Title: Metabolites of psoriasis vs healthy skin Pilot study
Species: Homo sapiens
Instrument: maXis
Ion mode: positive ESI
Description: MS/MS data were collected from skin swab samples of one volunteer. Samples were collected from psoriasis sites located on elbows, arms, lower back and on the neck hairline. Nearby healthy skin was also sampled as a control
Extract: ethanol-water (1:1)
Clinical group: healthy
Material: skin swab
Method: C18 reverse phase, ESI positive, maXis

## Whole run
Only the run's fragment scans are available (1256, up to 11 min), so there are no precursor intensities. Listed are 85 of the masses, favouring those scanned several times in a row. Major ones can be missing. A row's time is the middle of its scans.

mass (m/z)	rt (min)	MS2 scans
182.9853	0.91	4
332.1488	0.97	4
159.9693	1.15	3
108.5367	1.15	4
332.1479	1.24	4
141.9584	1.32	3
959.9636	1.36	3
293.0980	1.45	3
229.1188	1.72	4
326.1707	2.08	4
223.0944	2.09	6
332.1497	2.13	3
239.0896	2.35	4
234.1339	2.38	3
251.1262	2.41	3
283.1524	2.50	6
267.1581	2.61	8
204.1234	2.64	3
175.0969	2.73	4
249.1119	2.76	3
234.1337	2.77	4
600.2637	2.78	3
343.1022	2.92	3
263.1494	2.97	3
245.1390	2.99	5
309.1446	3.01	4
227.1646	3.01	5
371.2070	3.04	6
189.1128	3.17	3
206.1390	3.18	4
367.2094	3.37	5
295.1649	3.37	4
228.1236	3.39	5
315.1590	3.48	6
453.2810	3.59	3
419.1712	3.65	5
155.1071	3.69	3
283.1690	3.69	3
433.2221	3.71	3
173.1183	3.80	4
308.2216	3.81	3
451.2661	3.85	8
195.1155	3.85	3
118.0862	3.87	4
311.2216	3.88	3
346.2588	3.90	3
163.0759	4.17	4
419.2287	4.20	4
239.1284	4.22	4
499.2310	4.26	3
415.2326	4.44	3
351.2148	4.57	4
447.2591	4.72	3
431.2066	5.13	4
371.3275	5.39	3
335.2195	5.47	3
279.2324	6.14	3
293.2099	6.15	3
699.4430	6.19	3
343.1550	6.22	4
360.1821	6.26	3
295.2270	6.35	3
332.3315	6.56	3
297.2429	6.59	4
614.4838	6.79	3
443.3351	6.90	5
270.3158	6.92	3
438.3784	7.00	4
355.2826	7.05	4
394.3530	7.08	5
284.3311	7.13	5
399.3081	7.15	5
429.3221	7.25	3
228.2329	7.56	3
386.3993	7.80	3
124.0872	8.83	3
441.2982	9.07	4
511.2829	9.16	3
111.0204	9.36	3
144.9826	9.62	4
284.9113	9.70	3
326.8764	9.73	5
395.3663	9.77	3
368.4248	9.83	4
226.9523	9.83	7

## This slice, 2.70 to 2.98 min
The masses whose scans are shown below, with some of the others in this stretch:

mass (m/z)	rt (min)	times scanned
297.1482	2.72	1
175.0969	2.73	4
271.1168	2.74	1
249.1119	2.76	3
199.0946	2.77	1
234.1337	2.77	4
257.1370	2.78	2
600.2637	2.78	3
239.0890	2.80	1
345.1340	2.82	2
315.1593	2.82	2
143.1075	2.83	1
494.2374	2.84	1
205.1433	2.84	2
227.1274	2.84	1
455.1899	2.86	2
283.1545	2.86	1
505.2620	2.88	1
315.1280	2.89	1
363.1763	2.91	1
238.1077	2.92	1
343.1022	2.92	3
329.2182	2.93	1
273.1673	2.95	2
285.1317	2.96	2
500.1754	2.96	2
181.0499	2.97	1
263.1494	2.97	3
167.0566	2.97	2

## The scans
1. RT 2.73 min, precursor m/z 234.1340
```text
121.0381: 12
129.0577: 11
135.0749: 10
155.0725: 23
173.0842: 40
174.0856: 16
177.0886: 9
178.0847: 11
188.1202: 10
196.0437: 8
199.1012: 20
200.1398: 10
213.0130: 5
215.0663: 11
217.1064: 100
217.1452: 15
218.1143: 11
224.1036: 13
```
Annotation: The ion is C10H20NO5+. A better scan would help confirm this.

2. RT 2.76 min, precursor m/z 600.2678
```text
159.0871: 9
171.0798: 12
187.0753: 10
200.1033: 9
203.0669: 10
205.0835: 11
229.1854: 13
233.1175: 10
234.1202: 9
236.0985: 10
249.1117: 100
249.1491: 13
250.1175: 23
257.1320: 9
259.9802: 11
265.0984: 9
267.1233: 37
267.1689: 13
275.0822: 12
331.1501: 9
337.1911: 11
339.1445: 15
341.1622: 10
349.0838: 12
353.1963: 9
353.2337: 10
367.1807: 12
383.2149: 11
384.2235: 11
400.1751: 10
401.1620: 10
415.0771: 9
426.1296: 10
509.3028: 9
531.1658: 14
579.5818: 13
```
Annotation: Tentatively Lyoniresinol 9'-glucoside, COc1cc(C2c3c(cc(OC)c(O)c3OC)CC(CO)C2COC2OC(CO)C(O)C(O)C2O)cc(OC)c1O or a related isomer (C28H38O13, [M+NH4]+). A better scan would help confirm this.
Peaks: 171.0798 C12H11O+; 187.0753 C12H11O2+; 233.1175 C14H17O3+; 249.1117 C14H17O4+; 249.1491 C15H21O3+; 257.1320 C20H17+; 267.1233 C14H19O5+; 339.1445 C17H23O7+; 353.1963 C19H29O6+; 353.2337 C20H33O5+; 384.2235 C16H34NO9+

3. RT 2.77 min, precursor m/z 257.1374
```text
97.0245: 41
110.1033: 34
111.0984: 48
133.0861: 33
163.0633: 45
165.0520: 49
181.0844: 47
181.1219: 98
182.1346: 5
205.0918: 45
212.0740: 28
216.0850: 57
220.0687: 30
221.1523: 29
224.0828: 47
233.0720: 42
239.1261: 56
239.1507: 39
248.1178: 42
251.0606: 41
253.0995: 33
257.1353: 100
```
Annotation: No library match. Formula: undetermined. Losses from the precursor: H2O to 239.1261. By mass alone: 133.0861 C6H13O3+. Possible markers: 133.0861 (polyethylene glycol unit).

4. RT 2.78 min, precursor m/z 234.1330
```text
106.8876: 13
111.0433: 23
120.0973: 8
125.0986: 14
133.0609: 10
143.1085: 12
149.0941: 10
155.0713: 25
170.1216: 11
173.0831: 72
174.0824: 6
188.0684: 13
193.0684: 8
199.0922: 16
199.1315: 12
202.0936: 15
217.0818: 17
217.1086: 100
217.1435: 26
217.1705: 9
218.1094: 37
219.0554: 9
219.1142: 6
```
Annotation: The ion is C10H20NO5+. A better scan would help confirm this.

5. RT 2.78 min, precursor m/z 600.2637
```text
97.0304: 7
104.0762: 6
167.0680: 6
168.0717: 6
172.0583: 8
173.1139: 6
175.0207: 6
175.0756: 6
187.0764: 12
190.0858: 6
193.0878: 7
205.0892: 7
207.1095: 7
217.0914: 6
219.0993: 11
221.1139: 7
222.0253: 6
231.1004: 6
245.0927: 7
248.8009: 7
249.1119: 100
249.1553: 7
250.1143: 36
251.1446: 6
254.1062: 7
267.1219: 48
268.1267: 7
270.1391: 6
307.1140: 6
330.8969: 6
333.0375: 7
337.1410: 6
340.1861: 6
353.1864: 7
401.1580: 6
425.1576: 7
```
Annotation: Ion C28H42NO13+, likely [M+NH4]+ of C28H38O13; structure open. Likely class: Lignan glycosides.
Peaks: 175.0756 C11H11O2+; 190.0858 C11H12NO2+; 222.0253 C6H8NO8+; 249.1119 C14H17O4+; 267.1219 C14H19O5+

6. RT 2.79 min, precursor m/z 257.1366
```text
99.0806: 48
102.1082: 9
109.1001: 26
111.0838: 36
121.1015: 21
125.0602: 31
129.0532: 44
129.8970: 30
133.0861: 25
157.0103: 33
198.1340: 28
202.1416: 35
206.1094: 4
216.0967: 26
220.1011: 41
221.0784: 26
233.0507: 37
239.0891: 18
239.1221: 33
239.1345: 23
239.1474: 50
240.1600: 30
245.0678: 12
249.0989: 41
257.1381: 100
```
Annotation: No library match. Formula: undetermined. By mass alone: 133.0861 C6H13O3+, 121.1015 C9H13+, 99.0806 C6H11O+. Possible markers: 133.0861 (polyethylene glycol unit).

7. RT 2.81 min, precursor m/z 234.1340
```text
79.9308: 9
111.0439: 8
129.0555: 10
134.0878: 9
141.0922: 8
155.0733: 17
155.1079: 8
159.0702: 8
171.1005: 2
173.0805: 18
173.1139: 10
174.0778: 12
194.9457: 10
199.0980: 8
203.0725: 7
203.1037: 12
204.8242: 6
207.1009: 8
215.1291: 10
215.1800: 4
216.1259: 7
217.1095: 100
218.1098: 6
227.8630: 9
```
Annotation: The ion is C10H20NO5+.

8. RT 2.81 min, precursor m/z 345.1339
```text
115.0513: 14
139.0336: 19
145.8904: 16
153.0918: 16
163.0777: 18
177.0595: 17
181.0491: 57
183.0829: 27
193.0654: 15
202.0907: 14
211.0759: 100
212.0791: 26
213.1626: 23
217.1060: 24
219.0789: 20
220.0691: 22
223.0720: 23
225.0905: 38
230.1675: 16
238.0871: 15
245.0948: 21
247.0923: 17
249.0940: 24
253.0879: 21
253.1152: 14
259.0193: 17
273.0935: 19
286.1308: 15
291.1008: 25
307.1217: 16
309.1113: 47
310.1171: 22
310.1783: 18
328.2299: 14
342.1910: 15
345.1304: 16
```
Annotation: Ion C19H21O6+, likely [M+H]+ of C19H20O6; structure open.

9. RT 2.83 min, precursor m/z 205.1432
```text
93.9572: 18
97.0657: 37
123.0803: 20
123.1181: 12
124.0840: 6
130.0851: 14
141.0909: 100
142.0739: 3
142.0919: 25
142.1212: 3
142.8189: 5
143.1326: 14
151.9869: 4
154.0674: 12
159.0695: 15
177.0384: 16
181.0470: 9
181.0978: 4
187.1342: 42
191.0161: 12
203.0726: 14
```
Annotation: The ion is C10H21O4+. A better scan would help confirm this.

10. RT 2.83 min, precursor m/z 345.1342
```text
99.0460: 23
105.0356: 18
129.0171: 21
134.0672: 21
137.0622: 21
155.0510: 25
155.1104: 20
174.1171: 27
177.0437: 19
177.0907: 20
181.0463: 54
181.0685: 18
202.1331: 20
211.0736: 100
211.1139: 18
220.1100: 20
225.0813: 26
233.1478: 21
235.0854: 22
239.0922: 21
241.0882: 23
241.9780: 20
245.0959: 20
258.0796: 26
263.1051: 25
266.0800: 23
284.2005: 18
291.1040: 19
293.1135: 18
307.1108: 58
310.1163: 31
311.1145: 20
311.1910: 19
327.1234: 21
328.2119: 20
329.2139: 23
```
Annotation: The ion is C19H21O6+. A better scan would help confirm this. Much of the strong signal is not assigned to this ion.

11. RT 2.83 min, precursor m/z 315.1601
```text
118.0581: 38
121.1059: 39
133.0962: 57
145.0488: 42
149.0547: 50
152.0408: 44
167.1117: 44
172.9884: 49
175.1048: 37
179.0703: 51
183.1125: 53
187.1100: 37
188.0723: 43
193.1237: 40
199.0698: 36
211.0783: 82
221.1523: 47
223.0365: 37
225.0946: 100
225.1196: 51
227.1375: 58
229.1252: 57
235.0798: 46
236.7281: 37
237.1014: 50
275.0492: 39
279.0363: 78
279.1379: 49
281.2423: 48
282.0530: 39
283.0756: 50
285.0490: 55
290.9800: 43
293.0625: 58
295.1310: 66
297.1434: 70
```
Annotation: Ion formula probably C19H23O4+. A better scan would help confirm this. Much of the strong signal is not assigned to this ion.

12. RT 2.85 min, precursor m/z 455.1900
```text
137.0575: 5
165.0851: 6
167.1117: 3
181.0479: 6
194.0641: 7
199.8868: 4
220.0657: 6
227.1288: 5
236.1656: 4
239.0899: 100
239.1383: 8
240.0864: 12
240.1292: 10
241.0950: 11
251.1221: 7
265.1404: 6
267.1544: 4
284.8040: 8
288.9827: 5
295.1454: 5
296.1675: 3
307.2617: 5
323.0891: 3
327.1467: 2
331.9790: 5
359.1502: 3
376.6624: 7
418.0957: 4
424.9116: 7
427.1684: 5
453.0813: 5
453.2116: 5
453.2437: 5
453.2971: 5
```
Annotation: Ion formula probably C20H32NaO10+. A better scan would help confirm this.
Peaks: 137.0575 C6H10NaO2+; 181.0479 C7H10NaO4+; 239.0899 C10H16NaO5+; 265.1404 C13H22NaO4+ loss of C7H10O6

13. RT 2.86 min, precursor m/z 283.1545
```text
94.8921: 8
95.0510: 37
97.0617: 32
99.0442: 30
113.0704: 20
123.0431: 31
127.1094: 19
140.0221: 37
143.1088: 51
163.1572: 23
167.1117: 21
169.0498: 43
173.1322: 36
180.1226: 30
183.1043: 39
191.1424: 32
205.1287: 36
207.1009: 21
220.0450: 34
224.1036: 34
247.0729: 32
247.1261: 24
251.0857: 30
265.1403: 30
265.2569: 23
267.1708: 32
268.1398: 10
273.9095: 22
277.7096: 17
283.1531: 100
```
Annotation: Ion formula probably C15H23O5+. Much of the strong signal is not assigned to this ion.

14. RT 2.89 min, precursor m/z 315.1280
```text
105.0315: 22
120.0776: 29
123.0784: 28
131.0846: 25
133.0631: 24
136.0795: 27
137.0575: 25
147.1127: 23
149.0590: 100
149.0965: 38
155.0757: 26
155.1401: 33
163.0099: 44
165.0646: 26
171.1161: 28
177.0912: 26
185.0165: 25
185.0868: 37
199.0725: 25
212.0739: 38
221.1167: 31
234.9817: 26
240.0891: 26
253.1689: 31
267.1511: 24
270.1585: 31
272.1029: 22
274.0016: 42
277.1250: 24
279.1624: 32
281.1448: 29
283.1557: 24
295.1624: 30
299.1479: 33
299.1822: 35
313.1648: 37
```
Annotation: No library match. Formula: undetermined. By mass alone: 149.0965 C10H13O+, 147.1127 C6H15N2O2+.

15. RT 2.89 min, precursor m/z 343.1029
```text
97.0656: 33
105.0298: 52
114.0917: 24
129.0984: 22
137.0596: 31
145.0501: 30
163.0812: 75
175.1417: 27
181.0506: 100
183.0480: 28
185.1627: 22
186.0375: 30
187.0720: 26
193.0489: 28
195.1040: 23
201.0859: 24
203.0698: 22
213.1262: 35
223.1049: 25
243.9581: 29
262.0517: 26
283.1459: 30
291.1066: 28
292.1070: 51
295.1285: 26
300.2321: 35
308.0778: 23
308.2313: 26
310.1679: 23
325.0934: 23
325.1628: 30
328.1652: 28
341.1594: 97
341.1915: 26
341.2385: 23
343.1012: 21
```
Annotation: Ion formula probably C15H19O9+. A better scan would help confirm this. Much of the strong signal is not assigned to this ion.

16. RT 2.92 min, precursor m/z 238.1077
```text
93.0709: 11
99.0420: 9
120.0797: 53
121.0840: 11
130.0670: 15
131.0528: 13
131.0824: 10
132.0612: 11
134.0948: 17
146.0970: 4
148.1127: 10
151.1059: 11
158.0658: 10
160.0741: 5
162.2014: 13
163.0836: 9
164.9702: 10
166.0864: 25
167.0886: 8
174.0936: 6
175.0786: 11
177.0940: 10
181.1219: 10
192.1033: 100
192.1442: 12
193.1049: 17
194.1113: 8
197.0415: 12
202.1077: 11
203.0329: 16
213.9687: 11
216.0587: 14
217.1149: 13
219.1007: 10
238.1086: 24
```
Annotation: Ion C12H16NO4+, likely [M+H]+ of C12H15NO4; structure open.

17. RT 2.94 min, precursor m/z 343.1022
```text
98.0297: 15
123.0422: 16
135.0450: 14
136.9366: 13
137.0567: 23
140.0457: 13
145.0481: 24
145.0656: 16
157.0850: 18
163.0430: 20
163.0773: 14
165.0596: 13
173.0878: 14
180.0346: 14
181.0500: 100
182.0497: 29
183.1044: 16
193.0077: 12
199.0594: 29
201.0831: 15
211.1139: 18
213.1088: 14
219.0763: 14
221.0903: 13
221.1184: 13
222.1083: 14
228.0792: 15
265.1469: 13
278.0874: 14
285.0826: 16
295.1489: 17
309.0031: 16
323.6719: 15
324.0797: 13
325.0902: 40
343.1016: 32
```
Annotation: Ion C15H19O9+, likely [M+H]+ of C15H18O9; structure open. Much of the strong signal is not assigned to this ion.

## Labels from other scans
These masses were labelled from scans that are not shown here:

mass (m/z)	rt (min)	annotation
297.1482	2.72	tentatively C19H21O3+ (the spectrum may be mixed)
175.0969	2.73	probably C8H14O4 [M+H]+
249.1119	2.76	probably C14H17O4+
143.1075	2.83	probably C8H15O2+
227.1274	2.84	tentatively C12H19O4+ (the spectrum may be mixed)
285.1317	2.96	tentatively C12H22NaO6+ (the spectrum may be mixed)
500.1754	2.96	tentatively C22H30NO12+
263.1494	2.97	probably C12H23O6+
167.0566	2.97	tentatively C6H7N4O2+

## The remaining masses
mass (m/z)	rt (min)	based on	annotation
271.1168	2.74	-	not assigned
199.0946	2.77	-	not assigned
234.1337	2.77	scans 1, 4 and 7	probably C10H20NO5+
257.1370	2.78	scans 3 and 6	not assigned
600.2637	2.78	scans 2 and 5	tentatively Lyoniresinol 9'-glucoside or an isomer, C28H38O13 [M+NH4]+
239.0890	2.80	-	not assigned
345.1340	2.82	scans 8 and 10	probably C19H20O6 [M+H]+
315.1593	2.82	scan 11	tentatively C19H23O4+ (the spectrum may be mixed)
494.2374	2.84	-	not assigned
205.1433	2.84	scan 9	probably C10H21O4+
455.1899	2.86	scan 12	tentatively C20H32NaO10+
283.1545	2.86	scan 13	tentatively C15H23O5+ (the spectrum may be mixed)
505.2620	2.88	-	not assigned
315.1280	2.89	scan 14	not assigned
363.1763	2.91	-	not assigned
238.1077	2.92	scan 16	probably C12H15NO4 [M+H]+
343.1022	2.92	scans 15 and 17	probably C15H18O9 [M+H]+ (the spectrum may be mixed)
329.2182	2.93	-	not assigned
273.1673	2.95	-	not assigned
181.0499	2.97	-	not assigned